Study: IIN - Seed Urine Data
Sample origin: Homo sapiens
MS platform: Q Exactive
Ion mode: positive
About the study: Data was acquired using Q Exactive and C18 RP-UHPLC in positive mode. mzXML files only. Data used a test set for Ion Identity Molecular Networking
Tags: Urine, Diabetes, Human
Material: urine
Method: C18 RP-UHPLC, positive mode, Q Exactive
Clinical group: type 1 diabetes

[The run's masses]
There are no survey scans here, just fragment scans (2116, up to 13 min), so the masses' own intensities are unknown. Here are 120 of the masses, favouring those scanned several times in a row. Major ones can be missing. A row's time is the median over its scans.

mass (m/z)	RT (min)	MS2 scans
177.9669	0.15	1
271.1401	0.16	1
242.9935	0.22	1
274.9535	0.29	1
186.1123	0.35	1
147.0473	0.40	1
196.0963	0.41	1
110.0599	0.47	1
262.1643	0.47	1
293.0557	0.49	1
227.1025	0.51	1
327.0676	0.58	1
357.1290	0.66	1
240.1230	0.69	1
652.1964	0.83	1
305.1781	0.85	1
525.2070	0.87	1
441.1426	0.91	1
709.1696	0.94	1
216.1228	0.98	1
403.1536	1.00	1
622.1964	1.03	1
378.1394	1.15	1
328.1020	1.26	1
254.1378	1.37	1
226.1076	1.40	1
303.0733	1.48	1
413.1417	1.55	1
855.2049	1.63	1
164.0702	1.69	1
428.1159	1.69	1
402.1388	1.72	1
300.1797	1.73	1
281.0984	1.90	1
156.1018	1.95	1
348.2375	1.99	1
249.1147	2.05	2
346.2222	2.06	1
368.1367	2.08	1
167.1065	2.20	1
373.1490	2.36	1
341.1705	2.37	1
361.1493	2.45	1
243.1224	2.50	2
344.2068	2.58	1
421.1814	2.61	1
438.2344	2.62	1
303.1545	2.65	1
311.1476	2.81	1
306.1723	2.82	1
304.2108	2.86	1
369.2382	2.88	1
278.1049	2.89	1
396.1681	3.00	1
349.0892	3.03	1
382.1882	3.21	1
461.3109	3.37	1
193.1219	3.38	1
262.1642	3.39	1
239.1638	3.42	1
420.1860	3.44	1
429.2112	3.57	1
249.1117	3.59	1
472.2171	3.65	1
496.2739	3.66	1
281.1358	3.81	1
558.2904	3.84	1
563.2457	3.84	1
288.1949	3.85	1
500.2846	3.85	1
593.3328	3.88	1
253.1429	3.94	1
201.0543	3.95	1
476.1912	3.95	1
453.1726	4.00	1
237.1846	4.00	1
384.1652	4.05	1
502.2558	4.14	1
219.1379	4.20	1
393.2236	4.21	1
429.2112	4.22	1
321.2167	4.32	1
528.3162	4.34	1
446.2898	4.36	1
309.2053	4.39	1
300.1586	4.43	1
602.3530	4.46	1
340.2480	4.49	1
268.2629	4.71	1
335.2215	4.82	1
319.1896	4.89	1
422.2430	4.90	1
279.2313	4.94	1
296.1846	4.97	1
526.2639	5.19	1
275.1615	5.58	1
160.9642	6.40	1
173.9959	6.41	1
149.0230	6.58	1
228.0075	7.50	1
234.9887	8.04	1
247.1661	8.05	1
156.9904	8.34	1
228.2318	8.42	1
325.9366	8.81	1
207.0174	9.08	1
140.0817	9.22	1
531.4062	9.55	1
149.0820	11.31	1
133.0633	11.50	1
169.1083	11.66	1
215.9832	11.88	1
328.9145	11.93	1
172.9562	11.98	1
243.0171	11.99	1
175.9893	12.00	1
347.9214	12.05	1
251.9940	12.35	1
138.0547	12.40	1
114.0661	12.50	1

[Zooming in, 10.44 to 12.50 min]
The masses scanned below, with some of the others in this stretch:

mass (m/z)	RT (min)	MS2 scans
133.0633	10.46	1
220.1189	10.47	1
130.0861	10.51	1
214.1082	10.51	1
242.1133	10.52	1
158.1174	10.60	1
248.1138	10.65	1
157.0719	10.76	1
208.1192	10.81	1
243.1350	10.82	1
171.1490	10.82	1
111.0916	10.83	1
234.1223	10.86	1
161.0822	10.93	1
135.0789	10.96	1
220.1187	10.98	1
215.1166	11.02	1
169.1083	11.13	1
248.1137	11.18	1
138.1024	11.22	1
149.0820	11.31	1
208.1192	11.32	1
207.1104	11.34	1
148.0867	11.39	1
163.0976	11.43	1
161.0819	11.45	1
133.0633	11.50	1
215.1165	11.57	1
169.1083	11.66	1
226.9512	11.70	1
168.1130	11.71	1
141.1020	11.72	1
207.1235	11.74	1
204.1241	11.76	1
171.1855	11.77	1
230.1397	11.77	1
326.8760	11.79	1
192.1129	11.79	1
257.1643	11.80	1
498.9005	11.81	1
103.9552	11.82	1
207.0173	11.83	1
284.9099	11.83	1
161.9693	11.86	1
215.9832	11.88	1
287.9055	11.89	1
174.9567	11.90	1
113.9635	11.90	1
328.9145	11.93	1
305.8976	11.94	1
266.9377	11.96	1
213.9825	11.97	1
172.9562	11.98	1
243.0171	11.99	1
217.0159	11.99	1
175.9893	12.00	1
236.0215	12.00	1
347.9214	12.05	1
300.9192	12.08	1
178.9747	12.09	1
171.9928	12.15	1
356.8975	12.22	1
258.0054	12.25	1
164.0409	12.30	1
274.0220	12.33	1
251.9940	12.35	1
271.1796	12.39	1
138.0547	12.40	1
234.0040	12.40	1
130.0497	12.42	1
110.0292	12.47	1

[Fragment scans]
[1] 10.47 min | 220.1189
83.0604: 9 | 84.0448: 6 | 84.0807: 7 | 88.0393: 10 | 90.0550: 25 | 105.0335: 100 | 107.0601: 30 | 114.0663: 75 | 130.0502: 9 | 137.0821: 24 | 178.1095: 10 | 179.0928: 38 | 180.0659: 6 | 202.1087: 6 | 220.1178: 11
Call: Ion formula probably C10H14N5O+. This ion alone may not settle the call.
Fragment ions: 220.1178: precursor; 202.1087: C10H12N5+ (loss of H2O); 179.0928: C8H11N4O+ (loss of C2H3N); 178.1095: C8H12N5+ (loss of C2H2O); 137.0821: C6H9N4+ (loss of C4H5NO); 114.0663: C4H8N3O+ (loss of C6H6N2); 107.0601: C6H7N2+ (loss of C4H7N3O); 105.0335: C7H5O+ (loss of C3H9N5); 84.0807: C5H10N+ (loss of C5H4N4O); 84.0448: C4H6NO+ (loss of C6H8N4); 83.0604: C4H7N2+ (loss of C6H7N3O)

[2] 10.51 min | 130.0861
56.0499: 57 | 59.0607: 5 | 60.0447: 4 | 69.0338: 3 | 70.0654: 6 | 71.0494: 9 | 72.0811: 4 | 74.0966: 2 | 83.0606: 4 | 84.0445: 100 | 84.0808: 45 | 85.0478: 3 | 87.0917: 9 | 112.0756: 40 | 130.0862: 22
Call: Likely formula C6H11NO2 ([M+H]+, ion C6H12NO2+).
Fragment ions: 130.0862: precursor; 112.0756: C6H10NO+ (loss of H2O); 84.0808: C5H10N+ (loss of CH2O2); 84.0445: C4H6NO+ (loss of C2H6O); 71.0494: C4H7O+ (loss of C2H5NO); 70.0654: C4H8N+ (loss of C2H4O2); 56.0499: C3H6N+ (loss of C3H6O2)

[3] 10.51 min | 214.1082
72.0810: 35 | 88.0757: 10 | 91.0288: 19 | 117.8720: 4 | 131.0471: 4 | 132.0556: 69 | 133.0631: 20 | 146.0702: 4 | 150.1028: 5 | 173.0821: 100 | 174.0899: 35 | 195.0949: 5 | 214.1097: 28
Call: Ion formula C11H12N5+; adduct and structure open.
Fragment ions: 214.1097: precursor; 174.0899: C9H10N4+•; 173.0821: C9H9N4+ (loss of C2H3N); 133.0631: C7H7N3+•; 132.0556: C7H6N3+ (loss of C4H6N2); 91.0288: C5H3N2+ (loss of C6H9N3)

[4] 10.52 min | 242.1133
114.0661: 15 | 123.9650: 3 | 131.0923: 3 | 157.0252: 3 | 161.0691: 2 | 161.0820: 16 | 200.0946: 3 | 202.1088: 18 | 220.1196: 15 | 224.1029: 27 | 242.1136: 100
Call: Ion formula probably C10H16N3O4+. This scan alone may not settle the call.

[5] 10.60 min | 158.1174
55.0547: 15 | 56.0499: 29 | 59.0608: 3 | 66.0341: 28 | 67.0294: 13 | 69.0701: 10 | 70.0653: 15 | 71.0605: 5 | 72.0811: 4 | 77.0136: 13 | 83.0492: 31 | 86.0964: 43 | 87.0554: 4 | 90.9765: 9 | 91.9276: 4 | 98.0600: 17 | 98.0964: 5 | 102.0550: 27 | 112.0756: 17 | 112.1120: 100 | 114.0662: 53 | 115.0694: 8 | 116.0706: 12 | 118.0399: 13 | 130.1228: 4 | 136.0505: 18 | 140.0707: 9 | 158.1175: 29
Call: Likely formula C8H15NO2 ([M+H]+, ion C8H16NO2+).
Fragment ions: 158.1175: precursor; 130.1228: C7H16NO+ (loss of CO); 116.0706: C5H10NO2+ (loss of C3H6); 112.1120: C7H14N+ (loss of CH2O2); 112.0756: C6H10NO+ (loss of C2H6O); 102.0550: C4H8NO2+ (loss of C4H8); 98.0964: C6H12N+ (loss of C2H4O2); 98.0600: C5H8NO+ (loss of C3H8O); 86.0964: C5H12N+ (loss of C3H4O2); 83.0492: C5H7O+ (loss of C3H9NO); 72.0811: C4H10N+ (loss of C4H6O2); 70.0653: C4H8N+ (loss of C4H8O2); 69.0701: C5H9+ (loss of C3H7NO2); 66.0341: C4H4N+; 56.0499: C3H6N+ (loss of C5H10O2); 55.0547: C4H7+ (loss of C4H9NO2)

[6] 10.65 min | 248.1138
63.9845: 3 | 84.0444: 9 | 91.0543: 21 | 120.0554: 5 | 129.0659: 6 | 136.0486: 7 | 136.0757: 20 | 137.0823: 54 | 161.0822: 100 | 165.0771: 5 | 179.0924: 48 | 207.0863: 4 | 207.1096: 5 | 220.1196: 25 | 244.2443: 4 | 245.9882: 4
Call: Level 4: C11H13N5O2 | [M+H]+.
Fragment ions: 220.1196: C10H14N5O+ (loss of CO); 179.0924: C8H11N4O+ (loss of C3H3NO); 165.0771: C7H9N4O+ (loss of C4H5NO); 161.0822: C8H9N4+ (loss of C3H5NO2); 137.0823: C6H9N4+ (loss of C5H5NO2); 136.0757: C8H10NO+ (loss of C3H4N4O); 129.0659: C5H9N2O2+ (loss of C6H5N3); 120.0554: C6H6N3+ (loss of C5H8N2O2); 91.0543: C7H7+ (loss of C4H7N5O2); 84.0444: C4H6NO+ (loss of C7H8N4O)

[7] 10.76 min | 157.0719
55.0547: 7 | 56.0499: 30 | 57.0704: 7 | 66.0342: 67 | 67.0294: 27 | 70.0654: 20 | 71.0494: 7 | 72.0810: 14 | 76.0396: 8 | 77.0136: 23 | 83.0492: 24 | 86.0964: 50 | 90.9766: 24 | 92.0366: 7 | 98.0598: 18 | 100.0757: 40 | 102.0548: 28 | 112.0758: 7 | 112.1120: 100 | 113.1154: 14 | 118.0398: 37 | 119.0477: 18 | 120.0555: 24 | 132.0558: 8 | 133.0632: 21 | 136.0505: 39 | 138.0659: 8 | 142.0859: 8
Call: Small ions: 112.0758 C6H10NO+, 102.0548 C4H8NO2+, 100.0757 C5H10NO+, 86.0964 C5H12N+, 83.0492 C5H7O+, 76.0396 C2H6NO2+, 67.0294 C3H3N2+, 56.0499 C3H6N+. No formula scored well. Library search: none.

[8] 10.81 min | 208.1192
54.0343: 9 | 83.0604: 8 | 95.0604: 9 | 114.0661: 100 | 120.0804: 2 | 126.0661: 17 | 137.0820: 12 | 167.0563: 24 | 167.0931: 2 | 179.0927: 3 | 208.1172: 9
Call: Likely formula C9H13N5O ([M+H]+, ion C9H14N5O+).
Fragment ions: 208.1172: precursor; 137.0820: C6H9N4+ (loss of C3H5NO); 126.0661: C5H8N3O+ (loss of C4H6N2); 114.0661: C4H8N3O+ (loss of C5H6N2); 95.0604: C5H7N2+ (loss of C4H7N3O); 83.0604: C4H7N2+ (loss of C5H7N3O); 54.0343: C3H4N+ (loss of C6H10N4O)

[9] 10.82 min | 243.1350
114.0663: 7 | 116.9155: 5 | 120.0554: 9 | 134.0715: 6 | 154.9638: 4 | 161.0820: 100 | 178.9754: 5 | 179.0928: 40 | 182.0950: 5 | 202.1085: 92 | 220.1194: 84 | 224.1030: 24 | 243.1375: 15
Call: Ion formula C12H15N6+; adduct and structure open. This ion alone may not settle the call.
Fragment ions: 243.1375: precursor; 202.1085: C10H12N5+ (loss of C2H3N); 161.0820: C8H9N4+ (loss of C4H6N2); 134.0715: C7H8N3+ (loss of C5H7N3); 120.0554: C6H6N3+ (loss of C6H9N3)

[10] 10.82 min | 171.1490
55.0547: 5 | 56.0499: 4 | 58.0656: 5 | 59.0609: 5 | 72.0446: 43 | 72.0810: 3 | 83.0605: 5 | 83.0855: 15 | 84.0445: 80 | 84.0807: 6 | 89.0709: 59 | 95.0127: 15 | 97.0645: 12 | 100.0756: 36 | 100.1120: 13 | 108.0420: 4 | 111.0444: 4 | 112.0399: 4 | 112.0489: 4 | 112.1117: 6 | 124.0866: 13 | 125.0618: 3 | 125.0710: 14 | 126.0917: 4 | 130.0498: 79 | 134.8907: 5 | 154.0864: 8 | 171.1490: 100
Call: [M+H]+ of C9H18N2O; a weak lead is 3-Cyclohexyl-1,1-dimethylurea, CN(C)C(=O)NC1CCCCC1 or something close to it.
Fragment ions: 171.1490: precursor; 112.1117: C7H14N+ (loss of C2H5NO); 100.1120: C6H14N+ (loss of C3H5NO); 100.0756: C5H10NO+ (loss of C4H9N); 97.0645: C6H9O+ (loss of C3H10N2); 89.0709: C3H9N2O+ (loss of C6H10); 84.0807: C5H10N+ (loss of C4H9NO); 84.0445: C4H6NO+ (loss of C5H13N); 83.0855: C6H11+ (loss of C3H8N2O); 83.0605: C4H7N2+ (loss of C5H12O); 72.0810: C4H10N+ (loss of C5H9NO); 72.0446: C3H6NO+ (loss of C6H13N); 59.0609: C2H7N2+ (loss of C7H12O); 58.0656: C3H8N+ (loss of C6H11NO); 56.0499: C3H6N+ (loss of C6H13NO); 55.0547: C4H7+ (loss of C5H12N2O)
Candidates for C9H18N2O [M+H]+, with the chance of each: 3-Cyclohexyl-1,1-dimethylurea, CN(C)C(=O)NC1CCCCC1 43%; something else 57%

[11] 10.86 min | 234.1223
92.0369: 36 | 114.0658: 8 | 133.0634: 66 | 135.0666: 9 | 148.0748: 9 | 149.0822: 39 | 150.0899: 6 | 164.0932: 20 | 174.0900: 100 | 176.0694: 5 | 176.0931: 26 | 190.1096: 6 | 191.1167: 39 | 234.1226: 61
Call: Losses from the precursor: HNCO to 191.1167. Small ions: 114.0658 C4H8N3O+. No formula scored well. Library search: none.

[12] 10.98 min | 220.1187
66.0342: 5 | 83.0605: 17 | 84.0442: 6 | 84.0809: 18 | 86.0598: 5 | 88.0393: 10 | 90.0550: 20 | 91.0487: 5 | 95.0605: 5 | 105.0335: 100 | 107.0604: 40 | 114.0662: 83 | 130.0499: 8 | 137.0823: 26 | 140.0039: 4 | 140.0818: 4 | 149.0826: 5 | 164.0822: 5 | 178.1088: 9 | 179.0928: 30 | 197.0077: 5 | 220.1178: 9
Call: Ion formula probably C10H14N5O+. This ion alone may not settle the call.
Fragment ions: 220.1178: precursor; 179.0928: C8H11N4O+ (loss of C2H3N); 178.1088: C8H12N5+ (loss of C2H2O); 164.0822: C8H10N3O+ (loss of C2H4N2); 149.0826: C7H9N4+ (loss of C3H5NO); 140.0818: C6H10N3O+ (loss of C4H4N2); 137.0823: C6H9N4+ (loss of C4H5NO); 114.0662: C4H8N3O+ (loss of C6H6N2); 107.0604: C6H7N2+ (loss of C4H7N3O); 105.0335: C7H5O+ (loss of C3H9N5); 95.0605: C5H7N2+ (loss of C5H7N3O); 86.0598: C4H8NO+ (loss of C6H6N4); 84.0809: C5H10N+ (loss of C5H4N4O); 84.0442: C4H6NO+ (loss of C6H8N4); 83.0605: C4H7N2+ (loss of C6H7N3O); 66.0342: C4H4N+ (loss of C6H10N4O)

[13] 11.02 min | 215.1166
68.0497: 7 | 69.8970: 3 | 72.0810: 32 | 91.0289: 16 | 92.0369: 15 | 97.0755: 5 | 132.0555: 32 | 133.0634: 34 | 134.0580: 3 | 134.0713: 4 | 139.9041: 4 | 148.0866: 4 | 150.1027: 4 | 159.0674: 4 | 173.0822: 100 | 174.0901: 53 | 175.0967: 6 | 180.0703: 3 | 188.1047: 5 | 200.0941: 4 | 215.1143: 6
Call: Small ions: 91.0289 C5H3N2+, 72.0810 C4H10N+, 68.0497 C4H6N+. No formula scored well. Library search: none.

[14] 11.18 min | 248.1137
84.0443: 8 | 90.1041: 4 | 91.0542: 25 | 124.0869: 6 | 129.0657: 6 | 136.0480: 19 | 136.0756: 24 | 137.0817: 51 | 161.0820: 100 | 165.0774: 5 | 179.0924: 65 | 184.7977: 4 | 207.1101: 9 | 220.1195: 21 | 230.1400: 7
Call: Best formula C11H13N5O2 as [M+H]+; not identified further.
Fragment ions: 220.1195: C10H14N5O+ (loss of CO); 179.0924: C8H11N4O+ (loss of C3H3NO); 165.0774: C7H9N4O+ (loss of C4H5NO); 161.0820: C8H9N4+ (loss of C3H5NO2); 137.0817: C6H9N4+ (loss of C5H5NO2); 136.0756: C8H10NO+ (loss of C3H4N4O); 129.0657: C5H9N2O2+ (loss of C6H5N3); 124.0869: C6H10N3+ (loss of C5H4N2O2); 91.0542: C7H7+ (loss of C4H7N5O2); 84.0443: C4H6NO+ (loss of C7H8N4O)

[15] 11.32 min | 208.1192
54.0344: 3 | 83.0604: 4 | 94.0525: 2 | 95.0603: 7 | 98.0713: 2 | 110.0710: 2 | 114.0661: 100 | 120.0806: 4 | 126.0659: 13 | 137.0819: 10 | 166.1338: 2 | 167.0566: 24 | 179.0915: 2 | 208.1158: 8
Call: Likely formula C9H13N5O ([M+H]+, ion C9H14N5O+).
Fragment ions: 137.0819: C6H9N4+ (loss of C3H5NO); 126.0659: C5H8N3O+ (loss of C4H6N2); 114.0661: C4H8N3O+ (loss of C5H6N2); 95.0603: C5H7N2+ (loss of C4H7N3O)

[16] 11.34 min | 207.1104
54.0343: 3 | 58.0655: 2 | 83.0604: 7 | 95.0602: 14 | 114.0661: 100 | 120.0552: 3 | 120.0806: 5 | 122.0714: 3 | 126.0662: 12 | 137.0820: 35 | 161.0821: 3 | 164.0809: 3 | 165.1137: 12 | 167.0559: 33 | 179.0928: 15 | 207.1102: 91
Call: Ion formula probably C9H16N2NaO2+. This ion alone may not settle the call.

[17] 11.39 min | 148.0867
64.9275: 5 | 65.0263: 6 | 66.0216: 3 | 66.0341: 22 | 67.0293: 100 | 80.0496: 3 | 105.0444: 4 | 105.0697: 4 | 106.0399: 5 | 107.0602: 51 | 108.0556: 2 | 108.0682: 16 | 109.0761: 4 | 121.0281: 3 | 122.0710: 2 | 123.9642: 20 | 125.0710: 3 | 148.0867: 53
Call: Ion formula C8H10N3+; adduct and structure open.
Fragment ions: 148.0867: precursor; 109.0761: C6H9N2+ (loss of C2HN); 108.0682: C6H8N2+•; 107.0602: C6H7N2+ (loss of C2H3N); 106.0399: C5H4N3+ (loss of C3H6); 105.0444: C6H5N2+ (loss of C2H5N); 67.0293: C3H3N2+ (loss of C5H7N); 66.0341: C4H4N+ (loss of C4H6N2)

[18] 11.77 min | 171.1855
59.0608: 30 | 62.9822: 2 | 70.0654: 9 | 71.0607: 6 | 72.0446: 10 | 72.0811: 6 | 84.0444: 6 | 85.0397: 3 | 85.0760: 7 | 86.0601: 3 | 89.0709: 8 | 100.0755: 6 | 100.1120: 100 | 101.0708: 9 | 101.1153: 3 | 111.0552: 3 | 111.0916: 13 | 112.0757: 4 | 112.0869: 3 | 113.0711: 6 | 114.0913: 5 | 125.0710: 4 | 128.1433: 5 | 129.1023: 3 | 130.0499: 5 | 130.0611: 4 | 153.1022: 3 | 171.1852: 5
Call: Likely formula C10H22N2 ([M+H]+, ion C10H23N2+).
Fragment ions: 171.1852: precursor; 128.1433: C8H18N+ (loss of C2H5N); 100.1120: C6H14N+ (loss of C4H9N); 85.0760: C4H9N2+ (loss of C6H14); 72.0811: C4H10N+ (loss of C6H13N); 71.0607: C3H7N2+ (loss of C7H16); 70.0654: C4H8N+ (loss of C6H15N); 59.0608: C2H7N2+ (loss of C8H16)

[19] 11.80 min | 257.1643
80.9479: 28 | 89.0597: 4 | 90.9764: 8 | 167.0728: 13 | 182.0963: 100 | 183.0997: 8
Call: Formula candidates: C16H21N2O+ 0.93. If right, neutral C16H20N2O, [M+H]+. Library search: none.

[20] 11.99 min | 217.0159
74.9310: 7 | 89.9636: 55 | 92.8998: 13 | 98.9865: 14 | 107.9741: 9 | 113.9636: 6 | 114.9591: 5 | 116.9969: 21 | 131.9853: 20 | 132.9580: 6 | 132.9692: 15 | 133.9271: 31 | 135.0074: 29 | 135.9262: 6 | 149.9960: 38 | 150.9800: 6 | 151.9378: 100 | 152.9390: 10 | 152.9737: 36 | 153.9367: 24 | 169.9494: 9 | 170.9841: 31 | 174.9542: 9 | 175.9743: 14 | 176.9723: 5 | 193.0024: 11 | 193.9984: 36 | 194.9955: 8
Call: Likely inorganic or metal-containing ion.

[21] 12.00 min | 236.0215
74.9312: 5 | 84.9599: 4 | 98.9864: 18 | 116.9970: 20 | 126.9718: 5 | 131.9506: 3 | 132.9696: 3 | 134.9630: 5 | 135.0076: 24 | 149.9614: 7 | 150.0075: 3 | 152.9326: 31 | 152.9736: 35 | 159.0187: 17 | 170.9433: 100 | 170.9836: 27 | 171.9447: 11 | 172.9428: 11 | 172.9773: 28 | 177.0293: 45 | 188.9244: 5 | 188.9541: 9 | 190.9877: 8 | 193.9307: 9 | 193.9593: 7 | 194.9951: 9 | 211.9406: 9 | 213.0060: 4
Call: Likely inorganic or metal-containing ion.

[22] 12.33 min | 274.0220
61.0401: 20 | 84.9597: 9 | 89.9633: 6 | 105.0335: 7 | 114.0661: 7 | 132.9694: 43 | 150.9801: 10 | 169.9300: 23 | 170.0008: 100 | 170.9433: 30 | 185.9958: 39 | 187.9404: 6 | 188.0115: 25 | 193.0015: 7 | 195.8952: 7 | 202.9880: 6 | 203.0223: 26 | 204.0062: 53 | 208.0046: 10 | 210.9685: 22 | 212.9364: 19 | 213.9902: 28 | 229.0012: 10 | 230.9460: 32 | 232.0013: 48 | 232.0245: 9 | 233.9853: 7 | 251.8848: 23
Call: Small ions: 114.0661 C4H8N3O+. Formula candidates: C9H9ClN3O5+ 0.18. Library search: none.

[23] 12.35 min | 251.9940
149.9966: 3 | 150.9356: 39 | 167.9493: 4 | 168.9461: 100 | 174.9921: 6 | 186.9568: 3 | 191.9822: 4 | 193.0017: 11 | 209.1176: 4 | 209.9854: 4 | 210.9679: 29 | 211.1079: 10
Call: Likely inorganic or metal-containing ion.

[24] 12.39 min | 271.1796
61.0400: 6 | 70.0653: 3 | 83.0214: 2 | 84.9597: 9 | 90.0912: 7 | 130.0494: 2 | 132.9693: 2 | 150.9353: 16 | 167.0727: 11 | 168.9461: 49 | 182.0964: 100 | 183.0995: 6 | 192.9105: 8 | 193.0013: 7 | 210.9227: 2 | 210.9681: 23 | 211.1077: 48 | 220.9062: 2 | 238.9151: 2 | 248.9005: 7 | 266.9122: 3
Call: [M+H]+ of C17H22N2O; best candidate, uncertain: Doxylamine, CN(C)CCOC(C)(c1ccccc1)c1ccccn1. Some main peaks are unassigned, so the spectrum may be mixed.

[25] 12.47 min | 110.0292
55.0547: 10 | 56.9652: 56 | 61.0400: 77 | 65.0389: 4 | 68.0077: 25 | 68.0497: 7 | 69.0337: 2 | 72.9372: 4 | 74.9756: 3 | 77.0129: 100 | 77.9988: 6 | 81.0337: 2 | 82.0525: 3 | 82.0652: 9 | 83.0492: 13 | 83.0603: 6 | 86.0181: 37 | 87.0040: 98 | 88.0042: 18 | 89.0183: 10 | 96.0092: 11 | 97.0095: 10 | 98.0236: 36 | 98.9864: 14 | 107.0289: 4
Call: No formula scored well. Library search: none.

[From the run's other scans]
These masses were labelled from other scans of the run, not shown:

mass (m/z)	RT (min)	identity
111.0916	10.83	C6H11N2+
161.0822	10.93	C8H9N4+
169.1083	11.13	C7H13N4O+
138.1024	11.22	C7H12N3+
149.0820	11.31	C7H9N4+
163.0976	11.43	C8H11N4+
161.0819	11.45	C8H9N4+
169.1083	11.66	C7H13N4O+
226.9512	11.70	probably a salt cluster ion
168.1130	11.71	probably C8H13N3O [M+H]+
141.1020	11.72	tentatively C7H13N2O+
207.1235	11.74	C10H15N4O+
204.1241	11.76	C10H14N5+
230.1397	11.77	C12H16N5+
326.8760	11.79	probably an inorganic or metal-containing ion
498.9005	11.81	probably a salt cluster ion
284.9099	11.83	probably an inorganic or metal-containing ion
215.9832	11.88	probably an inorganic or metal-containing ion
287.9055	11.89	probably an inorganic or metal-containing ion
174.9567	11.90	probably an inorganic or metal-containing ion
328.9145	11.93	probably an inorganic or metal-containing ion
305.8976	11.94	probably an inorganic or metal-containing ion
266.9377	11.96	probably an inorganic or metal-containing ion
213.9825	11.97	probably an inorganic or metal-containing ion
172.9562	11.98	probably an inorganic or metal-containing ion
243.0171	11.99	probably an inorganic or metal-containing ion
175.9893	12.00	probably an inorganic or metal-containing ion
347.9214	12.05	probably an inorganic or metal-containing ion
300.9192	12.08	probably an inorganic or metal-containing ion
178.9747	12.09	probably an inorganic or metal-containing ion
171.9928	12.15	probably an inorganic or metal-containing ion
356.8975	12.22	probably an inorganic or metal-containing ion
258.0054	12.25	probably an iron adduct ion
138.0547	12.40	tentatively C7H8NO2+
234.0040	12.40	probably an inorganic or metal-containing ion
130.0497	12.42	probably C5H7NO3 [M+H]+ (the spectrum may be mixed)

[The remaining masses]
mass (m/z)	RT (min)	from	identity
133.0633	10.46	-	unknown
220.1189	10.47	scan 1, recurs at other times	tentatively C10H14N5O+ (perhaps background, or a peak's tail)
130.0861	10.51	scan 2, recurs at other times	probably C6H11NO2 [M+H]+ (perhaps background, or a peak's tail)
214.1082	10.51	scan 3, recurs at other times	C11H12N5+ (perhaps background, or a peak's tail)
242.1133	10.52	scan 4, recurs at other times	tentatively C10H16N3O4+ (perhaps background, or a peak's tail)
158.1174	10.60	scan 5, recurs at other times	probably C8H15NO2 [M+H]+ (perhaps background, or a peak's tail)
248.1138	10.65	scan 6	probably C11H13N5O2 [M+H]+
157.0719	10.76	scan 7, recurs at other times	unknown (perhaps background, or a peak's tail)
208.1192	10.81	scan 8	probably C9H13N5O [M+H]+
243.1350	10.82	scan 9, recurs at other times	probably C12H15N6+ (perhaps background, or a peak's tail)
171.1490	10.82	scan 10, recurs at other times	tentatively 3-Cyclohexyl-1,1-dimethylurea or an isomer, C9H18N2O [M+H]+ (perhaps background, or a peak's tail)
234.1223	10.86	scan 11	unknown
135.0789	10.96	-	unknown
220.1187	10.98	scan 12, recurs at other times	tentatively C10H14N5O+ (perhaps background, or a peak's tail)
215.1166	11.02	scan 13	unknown
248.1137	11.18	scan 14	probably C11H13N5O2 [M+H]+
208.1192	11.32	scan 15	probably C9H13N5O [M+H]+
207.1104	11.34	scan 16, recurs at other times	tentatively C9H16N2NaO2+ (perhaps background, or a peak's tail)
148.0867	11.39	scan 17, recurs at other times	C8H10N3+ (perhaps background, or a peak's tail)
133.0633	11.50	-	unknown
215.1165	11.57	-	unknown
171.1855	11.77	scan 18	probably C10H22N2 [M+H]+
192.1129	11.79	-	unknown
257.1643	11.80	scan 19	unknown
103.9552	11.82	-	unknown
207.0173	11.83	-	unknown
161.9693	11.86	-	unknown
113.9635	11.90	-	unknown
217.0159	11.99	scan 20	probably an inorganic or metal-containing ion
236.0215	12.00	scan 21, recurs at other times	probably an inorganic or metal-containing ion (perhaps background, or a peak's tail)
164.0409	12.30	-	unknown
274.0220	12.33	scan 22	unknown
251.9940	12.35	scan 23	probably an inorganic or metal-containing ion
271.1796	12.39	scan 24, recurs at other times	tentatively Doxylamine, C17H22N2O [M+H]+ (the spectrum may be mixed) (perhaps background, or a peak's tail)
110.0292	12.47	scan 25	unknown